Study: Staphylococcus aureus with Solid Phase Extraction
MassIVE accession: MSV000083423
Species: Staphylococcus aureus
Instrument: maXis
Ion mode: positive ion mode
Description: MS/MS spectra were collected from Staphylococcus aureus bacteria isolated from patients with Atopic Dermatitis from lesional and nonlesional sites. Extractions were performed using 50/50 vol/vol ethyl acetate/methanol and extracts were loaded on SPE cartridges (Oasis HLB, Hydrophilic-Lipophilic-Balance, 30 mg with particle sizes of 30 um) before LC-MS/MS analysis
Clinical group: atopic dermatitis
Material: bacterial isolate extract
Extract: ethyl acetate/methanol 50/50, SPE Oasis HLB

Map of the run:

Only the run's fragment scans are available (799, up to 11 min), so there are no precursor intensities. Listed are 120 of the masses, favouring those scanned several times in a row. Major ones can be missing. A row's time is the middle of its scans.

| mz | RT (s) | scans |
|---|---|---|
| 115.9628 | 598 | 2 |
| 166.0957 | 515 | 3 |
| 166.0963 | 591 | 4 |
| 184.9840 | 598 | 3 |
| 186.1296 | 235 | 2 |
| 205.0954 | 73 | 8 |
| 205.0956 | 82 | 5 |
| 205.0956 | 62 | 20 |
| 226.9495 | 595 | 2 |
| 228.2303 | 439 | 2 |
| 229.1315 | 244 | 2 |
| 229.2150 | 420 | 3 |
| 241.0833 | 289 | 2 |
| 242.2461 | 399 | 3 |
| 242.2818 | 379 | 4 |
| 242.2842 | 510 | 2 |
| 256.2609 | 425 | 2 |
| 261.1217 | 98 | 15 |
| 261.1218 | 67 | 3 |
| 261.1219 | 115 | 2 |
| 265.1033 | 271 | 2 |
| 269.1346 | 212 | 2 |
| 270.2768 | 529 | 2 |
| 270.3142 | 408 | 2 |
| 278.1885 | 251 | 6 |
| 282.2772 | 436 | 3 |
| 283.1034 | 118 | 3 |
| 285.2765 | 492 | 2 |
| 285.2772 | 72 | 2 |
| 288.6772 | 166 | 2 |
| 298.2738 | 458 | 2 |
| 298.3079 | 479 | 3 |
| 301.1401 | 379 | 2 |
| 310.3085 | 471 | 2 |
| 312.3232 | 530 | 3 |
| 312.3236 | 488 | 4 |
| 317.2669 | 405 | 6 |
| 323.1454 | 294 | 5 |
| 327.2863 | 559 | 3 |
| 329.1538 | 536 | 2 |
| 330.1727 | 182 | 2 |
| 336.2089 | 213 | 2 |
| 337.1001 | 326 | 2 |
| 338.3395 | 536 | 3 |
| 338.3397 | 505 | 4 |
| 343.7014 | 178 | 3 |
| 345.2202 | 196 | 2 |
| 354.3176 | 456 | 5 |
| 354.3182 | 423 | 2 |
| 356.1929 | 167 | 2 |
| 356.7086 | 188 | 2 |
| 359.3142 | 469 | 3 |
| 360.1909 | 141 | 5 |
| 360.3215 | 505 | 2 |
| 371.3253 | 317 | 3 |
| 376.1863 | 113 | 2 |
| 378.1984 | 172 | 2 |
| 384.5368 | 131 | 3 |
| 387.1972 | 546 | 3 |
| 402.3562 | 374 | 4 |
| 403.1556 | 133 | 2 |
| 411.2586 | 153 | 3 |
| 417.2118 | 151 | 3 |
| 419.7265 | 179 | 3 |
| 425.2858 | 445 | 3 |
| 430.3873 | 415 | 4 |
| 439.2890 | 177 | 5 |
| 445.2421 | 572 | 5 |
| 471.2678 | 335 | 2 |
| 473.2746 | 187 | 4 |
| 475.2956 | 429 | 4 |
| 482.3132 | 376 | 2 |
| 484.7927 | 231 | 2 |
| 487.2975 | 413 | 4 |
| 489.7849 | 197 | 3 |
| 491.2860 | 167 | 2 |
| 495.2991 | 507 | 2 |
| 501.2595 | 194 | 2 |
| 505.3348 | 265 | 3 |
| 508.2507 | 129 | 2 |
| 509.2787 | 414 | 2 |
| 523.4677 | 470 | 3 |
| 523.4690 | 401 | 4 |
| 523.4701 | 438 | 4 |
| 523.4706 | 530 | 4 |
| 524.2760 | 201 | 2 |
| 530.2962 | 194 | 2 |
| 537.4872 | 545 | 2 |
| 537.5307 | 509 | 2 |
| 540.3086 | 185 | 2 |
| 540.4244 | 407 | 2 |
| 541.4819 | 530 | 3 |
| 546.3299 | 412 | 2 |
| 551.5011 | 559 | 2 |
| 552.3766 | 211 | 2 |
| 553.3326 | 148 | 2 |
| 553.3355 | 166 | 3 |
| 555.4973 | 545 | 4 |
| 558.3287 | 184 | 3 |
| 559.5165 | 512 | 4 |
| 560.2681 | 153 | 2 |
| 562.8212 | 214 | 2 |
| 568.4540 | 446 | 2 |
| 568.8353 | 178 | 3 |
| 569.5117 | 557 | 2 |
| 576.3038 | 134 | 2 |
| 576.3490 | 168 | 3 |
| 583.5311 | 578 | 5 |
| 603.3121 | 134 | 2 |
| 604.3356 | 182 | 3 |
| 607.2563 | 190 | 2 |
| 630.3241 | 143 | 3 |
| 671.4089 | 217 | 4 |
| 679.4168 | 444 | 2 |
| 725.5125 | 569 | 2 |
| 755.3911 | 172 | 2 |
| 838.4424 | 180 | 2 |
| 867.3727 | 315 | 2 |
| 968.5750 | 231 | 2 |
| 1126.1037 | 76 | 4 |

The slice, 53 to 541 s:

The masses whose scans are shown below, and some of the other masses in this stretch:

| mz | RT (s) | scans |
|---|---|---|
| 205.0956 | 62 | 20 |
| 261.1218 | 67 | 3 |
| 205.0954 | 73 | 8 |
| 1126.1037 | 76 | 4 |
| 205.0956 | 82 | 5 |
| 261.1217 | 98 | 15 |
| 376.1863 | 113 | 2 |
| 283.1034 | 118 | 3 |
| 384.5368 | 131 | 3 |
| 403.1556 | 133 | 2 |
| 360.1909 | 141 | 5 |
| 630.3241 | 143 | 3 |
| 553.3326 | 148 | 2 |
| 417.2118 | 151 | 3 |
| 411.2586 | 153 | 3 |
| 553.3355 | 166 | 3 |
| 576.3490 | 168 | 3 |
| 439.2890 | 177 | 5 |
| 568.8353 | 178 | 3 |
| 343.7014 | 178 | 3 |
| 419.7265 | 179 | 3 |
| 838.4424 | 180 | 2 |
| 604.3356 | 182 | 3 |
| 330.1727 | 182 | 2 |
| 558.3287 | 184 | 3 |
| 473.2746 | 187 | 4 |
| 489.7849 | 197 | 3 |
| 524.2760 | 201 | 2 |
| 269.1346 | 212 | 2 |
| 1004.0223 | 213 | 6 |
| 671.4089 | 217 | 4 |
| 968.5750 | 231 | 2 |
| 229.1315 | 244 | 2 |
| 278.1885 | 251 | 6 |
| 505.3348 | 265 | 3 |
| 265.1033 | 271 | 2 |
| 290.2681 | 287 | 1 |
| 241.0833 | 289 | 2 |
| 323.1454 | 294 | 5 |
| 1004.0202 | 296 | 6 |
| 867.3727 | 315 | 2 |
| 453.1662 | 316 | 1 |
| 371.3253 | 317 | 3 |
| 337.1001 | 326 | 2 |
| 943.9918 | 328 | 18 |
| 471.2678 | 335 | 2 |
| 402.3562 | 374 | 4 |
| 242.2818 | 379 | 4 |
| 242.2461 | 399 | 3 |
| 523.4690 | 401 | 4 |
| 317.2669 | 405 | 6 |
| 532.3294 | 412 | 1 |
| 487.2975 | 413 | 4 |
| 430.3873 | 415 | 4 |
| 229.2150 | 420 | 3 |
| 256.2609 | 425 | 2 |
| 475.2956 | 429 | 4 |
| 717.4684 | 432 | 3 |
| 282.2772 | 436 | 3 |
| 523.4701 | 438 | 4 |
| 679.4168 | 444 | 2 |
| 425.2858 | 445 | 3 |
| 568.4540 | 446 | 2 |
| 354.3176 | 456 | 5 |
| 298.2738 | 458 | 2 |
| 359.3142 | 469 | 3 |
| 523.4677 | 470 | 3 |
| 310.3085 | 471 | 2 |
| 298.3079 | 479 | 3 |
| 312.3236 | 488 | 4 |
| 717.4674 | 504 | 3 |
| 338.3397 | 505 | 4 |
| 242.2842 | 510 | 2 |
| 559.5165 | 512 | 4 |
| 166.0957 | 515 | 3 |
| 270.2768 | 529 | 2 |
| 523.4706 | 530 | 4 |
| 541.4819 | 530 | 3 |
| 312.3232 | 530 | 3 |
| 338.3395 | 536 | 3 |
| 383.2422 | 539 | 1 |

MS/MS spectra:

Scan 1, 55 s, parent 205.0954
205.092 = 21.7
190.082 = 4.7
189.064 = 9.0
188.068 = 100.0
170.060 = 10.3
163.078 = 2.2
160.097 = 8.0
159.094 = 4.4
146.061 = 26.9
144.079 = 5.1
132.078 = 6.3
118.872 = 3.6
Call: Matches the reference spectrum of Tryptophan. Formula C11H12N2O2, ion [M+H]+, structure NC(Cc1c[nH]c2ccccc12)C(=O)O. Ambiguous: O=C(O)CNCc1c[nH]c2ccccc12 fits too.
Peak assignments:
188.068: C11H10NO2+ (loss of NH3)
170.060: C11H8NO+ (loss of H2O + NH3)
144.079: C10H10N+ (loss of CH3NO2)

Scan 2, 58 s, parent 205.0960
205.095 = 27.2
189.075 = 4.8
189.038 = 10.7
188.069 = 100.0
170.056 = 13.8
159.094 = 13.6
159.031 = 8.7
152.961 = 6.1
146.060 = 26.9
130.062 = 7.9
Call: Putatively Tryptophan (C11H12N2O2, [M+H]+): OC(=O)C(N)Cc1c[nH]c2ccccc12 The spectrum does not separate it from O=C(O)CNCc1c[nH]c2ccccc12.
Peak assignments:
205.095: C11H13N2O2+ (precursor)
188.069: C11H10NO2+ (loss of NH3)
146.060: C9H8NO+ (loss of C2H5NO)

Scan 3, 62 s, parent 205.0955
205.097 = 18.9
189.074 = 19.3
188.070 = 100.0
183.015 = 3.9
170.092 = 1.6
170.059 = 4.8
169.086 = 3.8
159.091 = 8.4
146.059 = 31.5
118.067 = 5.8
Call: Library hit: Tryptophan; C11H12N2O2; [M+H]+; NC(Cc1c[nH]c2ccccc12)C(=O)O. The isomer O=C(O)CNCc1c[nH]c2ccccc12 fits about as well.
Peak assignments:
205.097: C11H13N2O2+ (precursor)
188.070: C11H10NO2+ (loss of NH3)
170.059: C11H8NO+ (loss of H2O + NH3)
159.091: C10H11N2+ (loss of CH2O2)
146.059: C9H8NO+ (loss of C2H5NO)

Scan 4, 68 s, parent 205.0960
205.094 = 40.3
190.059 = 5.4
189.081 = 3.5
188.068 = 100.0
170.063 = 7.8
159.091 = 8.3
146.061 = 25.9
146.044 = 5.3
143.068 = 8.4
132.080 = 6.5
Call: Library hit: Tryptophan; C11H12N2O2; [M+H]+; c12ccccc1c(CC(N)C(=O)O)c[nH]2. The spectrum does not separate it from O=C(O)CNCc1c[nH]c2ccccc12.
Peak assignments:
205.094: C11H13N2O2+ (precursor)
188.068: C11H10NO2+ (loss of NH3)
159.091: C10H11N2+ (loss of CH2O2)
146.061: C9H8NO+ (loss of C2H5NO)
132.080: C9H10N+ (loss of C2H3NO2)

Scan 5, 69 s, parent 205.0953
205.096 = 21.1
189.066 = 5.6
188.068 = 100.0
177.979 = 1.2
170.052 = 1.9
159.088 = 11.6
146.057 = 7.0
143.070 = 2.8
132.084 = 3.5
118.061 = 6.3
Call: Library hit: Tryptophan; C11H12N2O2; [M+H]+; NC(Cc1c[nH]c2ccccc12)C(=O)O.
Peak assignments:
205.096: C11H13N2O2+ (precursor)
188.068: C11H10NO2+ (loss of NH3)

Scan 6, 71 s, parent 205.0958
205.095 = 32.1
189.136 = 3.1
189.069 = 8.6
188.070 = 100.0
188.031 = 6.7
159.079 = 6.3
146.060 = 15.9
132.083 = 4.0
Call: Ion formula C11H13N2O2+; adduct and structure open.
Peak assignments:
205.095: C11H13N2O2+ (precursor)
188.070: C11H10NO2+ (loss of NH3)
146.060: C9H8NO+ (loss of C2H5NO)

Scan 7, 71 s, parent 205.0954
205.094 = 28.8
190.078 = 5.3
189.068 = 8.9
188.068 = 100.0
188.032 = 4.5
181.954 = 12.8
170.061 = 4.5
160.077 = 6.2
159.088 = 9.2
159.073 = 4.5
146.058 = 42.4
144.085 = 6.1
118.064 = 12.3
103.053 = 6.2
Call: Tryptophan, C11H12N2O2, [M+H]+, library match (level 2). SMILES C(N)(Cc1c[nH]c2ccccc12)C(=O)O The spectrum does not separate it from O=C(O)CNCc1c[nH]c2ccccc12.
Peak assignments:
205.094: C11H13N2O2+ (precursor)
188.068: C11H10NO2+ (loss of NH3)
160.077: C10H10NO+ (loss of CH3NO)
146.058: C9H8NO+ (loss of C2H5NO)
118.064: C8H8N+ (loss of C3H5NO2)

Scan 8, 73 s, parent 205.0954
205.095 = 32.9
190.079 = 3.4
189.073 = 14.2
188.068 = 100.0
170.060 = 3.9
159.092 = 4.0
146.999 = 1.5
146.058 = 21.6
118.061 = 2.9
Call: Level 2: Tryptophan | C11H12N2O2 | [M+H]+ | NC(Cc1c[nH]c2ccccc12)C(=O)O Could also be O=C(O)CNCc1c[nH]c2ccccc12.
Peak assignments:
205.095: C11H13N2O2+ (precursor)
188.068: C11H10NO2+ (loss of NH3)
170.060: C11H8NO+ (loss of H2O + NH3)
159.092: C10H11N2+ (loss of CH2O2)
146.058: C9H8NO+ (loss of C2H5NO)

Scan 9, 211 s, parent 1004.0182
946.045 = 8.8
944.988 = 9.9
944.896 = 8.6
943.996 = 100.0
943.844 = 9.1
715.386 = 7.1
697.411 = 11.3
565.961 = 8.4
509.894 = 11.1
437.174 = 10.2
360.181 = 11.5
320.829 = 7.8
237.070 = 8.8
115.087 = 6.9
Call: Losses from the precursor: C2H4O2 to 943.996. Small ions: 115.087 C5H11N2O+.

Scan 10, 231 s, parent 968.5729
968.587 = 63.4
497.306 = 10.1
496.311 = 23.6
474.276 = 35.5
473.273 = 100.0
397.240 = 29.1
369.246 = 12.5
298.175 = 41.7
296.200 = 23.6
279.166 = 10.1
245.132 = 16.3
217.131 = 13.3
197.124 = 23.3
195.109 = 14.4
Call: Ion C49H78N9O11+, likely [M+H]+ of C49H77N9O11; structure open.
Possible structures for C49H77N9O11 [M+H]+ (probability):
CC(C)CC(NC(=O)C(Cc1ccccc1)NC(=O)C1CCCN1C(=O)C1CCCN1C(=O)C(NC(=O)C(NC(=O)C(NC(=O)C1CCCN1C(=O)C(N)C(C)O)C(C)C)C(C)C)C(C)C)C(=O)O (0.38)
something else (0.62)

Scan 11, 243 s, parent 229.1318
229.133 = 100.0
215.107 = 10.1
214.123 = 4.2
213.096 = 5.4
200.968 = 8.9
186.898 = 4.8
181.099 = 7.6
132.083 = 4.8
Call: Ion formula C14H17N2O+; adduct and structure open. This scan alone may not settle the call.

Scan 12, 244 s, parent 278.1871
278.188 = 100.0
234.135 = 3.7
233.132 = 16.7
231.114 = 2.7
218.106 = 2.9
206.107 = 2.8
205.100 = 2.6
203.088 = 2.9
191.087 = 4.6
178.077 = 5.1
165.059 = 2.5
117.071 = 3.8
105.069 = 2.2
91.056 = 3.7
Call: Ion formula C20H24N+; adduct and structure open. This scan alone may not settle the call.
Peak assignments:
278.188: C20H24N+ (precursor)
233.132: C18H17+ (loss of C2H7N)
205.100: C16H13+ (loss of C4H11N)
117.071: C9H9+
105.069: C8H9+

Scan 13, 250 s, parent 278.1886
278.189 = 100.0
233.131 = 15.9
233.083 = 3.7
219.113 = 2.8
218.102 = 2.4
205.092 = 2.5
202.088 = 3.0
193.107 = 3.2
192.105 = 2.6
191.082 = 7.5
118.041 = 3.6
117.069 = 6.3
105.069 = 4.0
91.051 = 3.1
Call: Ion formula C20H24N+; adduct and structure open.

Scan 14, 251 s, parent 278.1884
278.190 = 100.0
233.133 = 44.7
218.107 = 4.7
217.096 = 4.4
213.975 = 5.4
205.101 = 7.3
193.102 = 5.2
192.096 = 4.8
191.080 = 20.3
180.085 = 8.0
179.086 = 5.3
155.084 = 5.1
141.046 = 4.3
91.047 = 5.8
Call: Ion formula C20H24N+; adduct and structure open. This scan alone may not settle the call.
Peak assignments:
278.190: C20H24N+ (precursor)
233.133: C18H17+ (loss of C2H7N)
205.101: C16H13+ (loss of C4H11N)
193.102: C15H13+ (loss of C5H11N)
179.086: C14H11+ (loss of C6H13N)
155.084: C12H11+

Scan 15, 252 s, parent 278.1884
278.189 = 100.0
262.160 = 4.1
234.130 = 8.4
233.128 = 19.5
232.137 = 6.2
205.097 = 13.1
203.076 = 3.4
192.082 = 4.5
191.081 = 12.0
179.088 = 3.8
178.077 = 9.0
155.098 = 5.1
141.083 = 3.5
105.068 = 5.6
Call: Ion formula probably C20H24N+.

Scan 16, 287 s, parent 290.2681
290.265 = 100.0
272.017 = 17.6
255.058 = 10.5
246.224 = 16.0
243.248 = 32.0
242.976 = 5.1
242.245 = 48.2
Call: Ion formula probably C16H36NO3+.

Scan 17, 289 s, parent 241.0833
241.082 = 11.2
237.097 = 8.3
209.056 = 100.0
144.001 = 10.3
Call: Ion formula C15H13O3+; adduct and structure open. This scan alone may not settle the call. Some main peaks are unassigned, so the spectrum may be mixed.

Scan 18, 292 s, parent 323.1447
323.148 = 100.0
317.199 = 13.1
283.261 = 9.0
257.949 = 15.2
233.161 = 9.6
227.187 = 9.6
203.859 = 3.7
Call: Ion formula probably C15H24NaO6+. This scan alone may not settle the call.

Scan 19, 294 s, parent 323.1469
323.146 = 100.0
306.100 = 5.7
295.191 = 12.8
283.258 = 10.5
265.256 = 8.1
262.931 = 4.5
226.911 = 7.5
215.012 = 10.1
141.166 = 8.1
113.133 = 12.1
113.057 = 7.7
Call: Ion formula probably C15H24NaO6+. This scan alone may not settle the call.

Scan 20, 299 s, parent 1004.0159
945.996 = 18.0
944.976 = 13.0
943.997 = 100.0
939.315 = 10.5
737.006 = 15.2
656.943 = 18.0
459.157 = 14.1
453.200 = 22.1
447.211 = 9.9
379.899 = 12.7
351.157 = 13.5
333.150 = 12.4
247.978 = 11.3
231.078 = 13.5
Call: Losses from the precursor: C2H4O2 to 943.997.

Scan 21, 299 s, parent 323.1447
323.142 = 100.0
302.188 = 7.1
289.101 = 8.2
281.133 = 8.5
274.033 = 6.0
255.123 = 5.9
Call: Ion formula probably C15H24NaO6+. This scan alone may not settle the call.
Peak assignments:
323.142: C15H24NaO6+ (precursor)
281.133: C13H22NaO5+ (loss of C2H2O)
255.123: C13H19O5+ (loss of C2H5NaO)
Possible structures for C15H24O6 [M+Na]+ (probability):
CC(=O)OCCC(C)(COC(C)=O)C1(C)OC(=O)CC1C (0.19)
CC(=O)OC1CCC(=O)COC1(C)CCCC(C)C(=O)O (0.04)
something else (0.77)

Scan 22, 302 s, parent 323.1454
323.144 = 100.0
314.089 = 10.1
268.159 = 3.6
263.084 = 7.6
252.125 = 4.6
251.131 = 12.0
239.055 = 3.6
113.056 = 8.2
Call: Ion formula probably C15H24NaO6+. This scan alone may not settle the call.

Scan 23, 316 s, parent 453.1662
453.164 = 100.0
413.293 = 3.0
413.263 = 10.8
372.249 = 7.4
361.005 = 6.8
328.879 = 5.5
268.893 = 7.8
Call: Ion formula probably C24H30KO6+. This ion alone may not settle the call.

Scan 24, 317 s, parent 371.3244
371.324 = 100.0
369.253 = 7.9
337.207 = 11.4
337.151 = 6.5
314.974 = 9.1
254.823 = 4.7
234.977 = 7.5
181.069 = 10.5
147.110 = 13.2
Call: Ion formula probably C21H43N2O3+. This scan alone may not settle the call.

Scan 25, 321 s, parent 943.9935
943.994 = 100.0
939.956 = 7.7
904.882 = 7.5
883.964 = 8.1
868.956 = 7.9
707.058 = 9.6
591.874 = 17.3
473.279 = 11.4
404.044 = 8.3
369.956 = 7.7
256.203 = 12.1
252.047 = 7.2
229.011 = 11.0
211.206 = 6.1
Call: Losses from the precursor: C2H4O2 to 883.964, C2H5NO2 to 868.956.

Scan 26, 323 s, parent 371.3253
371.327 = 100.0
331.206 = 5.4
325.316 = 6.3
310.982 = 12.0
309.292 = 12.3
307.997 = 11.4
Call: Ion formula probably C21H43N2O3+. This scan alone may not settle the call.

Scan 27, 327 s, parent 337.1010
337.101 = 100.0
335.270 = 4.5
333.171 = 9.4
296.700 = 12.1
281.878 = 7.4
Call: Ion formula C18H18NaO5+; adduct and structure open. This ion alone may not settle the call.

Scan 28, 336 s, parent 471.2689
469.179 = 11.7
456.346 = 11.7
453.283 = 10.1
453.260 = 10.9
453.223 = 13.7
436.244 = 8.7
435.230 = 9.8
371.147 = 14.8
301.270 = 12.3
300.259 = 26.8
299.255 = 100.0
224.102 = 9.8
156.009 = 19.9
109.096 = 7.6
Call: A weak lead: LPG 15:0, C21H43O9P, [M+H]+.
Peak assignments:
453.260: C21H42O8P+ (loss of H2O)
371.147: C14H28O9P+
301.270: C18H37O3+
299.255: C18H35O3+

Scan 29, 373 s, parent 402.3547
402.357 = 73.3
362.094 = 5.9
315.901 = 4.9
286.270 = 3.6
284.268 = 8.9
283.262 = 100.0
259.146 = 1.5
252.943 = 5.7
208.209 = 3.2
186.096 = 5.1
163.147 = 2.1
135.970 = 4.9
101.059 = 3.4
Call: Tentatively 2-hexadecanoyloxyethyl-bis(2-hydroxyethyl)-methylazanium, CCCCCCCCCCCCCCCC(=O)OCC[N+](C)(CCO)CCO or a related isomer (C23H48NO4, [M]+).
Peak assignments:
402.357: C23H48NO4+ (precursor)
283.262: C18H35O2+

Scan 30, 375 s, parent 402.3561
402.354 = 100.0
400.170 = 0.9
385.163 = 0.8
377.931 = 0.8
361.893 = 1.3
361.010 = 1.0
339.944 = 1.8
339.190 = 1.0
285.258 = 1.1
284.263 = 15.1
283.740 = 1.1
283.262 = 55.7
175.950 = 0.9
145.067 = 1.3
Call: Ion formula probably C23H48NO4+. This scan alone may not settle the call.
Peak assignments:
402.354: C23H48NO4+ (precursor)
283.262: C18H35O2+

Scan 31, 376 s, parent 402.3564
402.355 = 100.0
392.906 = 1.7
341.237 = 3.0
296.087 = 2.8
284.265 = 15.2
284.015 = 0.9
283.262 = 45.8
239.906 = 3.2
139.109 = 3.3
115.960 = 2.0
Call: Ion formula probably C23H48NO4+.
Peak assignments:
402.355: C23H48NO4+ (precursor)
283.262: C18H35O2+

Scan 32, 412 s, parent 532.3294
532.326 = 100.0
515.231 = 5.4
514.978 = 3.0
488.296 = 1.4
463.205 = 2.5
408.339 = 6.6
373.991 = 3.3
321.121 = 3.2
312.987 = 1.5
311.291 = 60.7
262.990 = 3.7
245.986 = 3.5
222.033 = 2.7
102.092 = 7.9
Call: Tentative formulas, best first: C27H50NO7S+ 0.13.

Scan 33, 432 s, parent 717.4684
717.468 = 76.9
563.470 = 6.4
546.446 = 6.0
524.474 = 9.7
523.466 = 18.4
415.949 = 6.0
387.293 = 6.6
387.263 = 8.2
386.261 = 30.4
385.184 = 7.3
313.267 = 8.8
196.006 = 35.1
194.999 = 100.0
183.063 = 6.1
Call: Ion formula probably C36H71NaO10P+.
Peak assignments:
717.468: C36H71NaO10P+ (precursor)
563.470: C35H63O5+

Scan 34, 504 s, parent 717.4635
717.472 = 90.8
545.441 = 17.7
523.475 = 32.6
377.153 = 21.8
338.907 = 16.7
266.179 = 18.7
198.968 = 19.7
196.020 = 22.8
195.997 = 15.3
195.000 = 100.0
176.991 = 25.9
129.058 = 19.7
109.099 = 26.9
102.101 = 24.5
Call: Ion formula probably C36H71NaO10P+.
Peak assignments:
717.472: C36H71NaO10P+ (precursor)
523.475: C33H63O4+
176.991: C3H7NaO5P+

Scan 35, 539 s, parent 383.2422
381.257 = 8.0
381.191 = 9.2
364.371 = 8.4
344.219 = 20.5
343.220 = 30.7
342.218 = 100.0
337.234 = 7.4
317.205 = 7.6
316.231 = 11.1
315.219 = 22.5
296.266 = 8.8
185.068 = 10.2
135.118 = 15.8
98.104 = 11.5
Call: Small ions: 135.118 C10H15+. Tentative formulas, best first: C22H31N4O2+ 0.14.

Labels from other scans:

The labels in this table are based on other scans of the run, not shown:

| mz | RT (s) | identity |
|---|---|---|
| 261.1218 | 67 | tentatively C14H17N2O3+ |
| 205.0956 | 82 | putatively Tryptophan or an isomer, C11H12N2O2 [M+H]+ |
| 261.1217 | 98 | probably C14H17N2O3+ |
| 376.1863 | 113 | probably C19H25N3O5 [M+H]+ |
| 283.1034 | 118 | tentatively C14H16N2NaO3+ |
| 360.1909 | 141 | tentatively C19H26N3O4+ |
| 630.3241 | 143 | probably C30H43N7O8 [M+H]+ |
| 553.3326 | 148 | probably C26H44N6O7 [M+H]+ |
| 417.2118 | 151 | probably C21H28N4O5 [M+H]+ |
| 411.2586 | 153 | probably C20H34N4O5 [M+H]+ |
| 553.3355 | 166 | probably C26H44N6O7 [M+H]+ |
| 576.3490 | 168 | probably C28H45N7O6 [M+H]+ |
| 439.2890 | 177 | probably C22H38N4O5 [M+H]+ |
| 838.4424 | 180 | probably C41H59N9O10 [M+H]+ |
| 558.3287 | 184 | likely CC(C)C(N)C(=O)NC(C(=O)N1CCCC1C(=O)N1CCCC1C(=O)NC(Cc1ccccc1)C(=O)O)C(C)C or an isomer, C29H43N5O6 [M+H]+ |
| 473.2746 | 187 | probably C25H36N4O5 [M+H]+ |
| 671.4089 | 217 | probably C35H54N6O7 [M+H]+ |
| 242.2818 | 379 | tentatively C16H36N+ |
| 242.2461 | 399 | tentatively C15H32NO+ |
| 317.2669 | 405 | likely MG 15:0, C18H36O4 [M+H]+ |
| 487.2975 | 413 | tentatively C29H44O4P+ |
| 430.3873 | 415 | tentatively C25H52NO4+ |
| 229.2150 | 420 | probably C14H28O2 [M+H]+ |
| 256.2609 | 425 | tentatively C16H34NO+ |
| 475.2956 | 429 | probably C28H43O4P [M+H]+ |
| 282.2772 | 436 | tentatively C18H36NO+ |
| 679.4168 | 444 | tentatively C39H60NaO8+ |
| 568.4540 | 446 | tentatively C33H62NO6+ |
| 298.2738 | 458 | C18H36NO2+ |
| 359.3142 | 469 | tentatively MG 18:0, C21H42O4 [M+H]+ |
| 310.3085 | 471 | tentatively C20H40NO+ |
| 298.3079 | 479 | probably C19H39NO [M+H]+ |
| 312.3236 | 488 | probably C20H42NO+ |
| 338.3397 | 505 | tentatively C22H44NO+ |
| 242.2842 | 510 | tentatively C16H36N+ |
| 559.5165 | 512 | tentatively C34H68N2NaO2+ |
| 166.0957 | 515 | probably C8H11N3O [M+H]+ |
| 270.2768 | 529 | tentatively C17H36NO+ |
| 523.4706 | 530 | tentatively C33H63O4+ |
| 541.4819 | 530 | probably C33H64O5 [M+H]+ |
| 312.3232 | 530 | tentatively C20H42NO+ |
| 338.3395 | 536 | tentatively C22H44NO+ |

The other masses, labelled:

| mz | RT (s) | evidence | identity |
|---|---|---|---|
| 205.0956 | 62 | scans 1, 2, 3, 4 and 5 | putatively Tryptophan or an isomer, C11H12N2O2 [M+H]+ |
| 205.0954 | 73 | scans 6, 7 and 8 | putatively Tryptophan or an isomer, C11H12N2O2 [M+H]+ |
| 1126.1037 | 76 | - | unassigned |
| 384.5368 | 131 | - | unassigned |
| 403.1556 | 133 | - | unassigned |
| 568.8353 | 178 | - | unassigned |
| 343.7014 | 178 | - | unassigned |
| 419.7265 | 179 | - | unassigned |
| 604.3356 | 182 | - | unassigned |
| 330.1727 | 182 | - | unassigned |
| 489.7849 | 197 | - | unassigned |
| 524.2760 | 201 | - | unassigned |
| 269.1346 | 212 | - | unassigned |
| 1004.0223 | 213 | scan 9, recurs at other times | unassigned (perhaps background, or a peak's tail) |
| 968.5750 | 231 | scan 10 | probably C49H77N9O11 [M+H]+ |
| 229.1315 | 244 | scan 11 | probably C14H17N2O+ |
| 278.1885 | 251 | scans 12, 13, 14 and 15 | probably C20H24N+ |
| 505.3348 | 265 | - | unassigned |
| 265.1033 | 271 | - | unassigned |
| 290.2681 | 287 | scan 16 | tentatively C16H36NO3+ |
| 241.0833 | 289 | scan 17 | probably C15H13O3+ (the spectrum may be mixed) |
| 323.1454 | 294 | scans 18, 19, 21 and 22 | tentatively C15H24NaO6+ |
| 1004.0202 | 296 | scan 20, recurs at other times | unassigned (perhaps background, or a peak's tail) |
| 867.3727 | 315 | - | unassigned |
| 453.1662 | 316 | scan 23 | tentatively C24H30KO6+ |
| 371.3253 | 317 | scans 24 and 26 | tentatively C21H43N2O3+ |
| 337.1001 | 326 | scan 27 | probably C18H18NaO5+ |
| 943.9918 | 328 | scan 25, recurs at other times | unassigned (perhaps background, or a peak's tail) |
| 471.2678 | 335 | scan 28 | tentatively LPG 15:0, C21H43O9P [M+H]+ |
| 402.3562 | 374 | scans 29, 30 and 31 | tentatively 2-hexadecanoyloxyethyl-bis(2-hydroxyethyl)-methylazanium or an isomer, C23H48NO4 [M]+, usually a lab contaminant |
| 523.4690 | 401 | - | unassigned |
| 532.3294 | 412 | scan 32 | unassigned |
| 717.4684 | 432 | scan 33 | tentatively C36H71NaO10P+ |
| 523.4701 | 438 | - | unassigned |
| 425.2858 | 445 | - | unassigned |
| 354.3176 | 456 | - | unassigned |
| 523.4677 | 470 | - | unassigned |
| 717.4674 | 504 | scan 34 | tentatively C36H71NaO10P+ |
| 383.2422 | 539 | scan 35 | unassigned |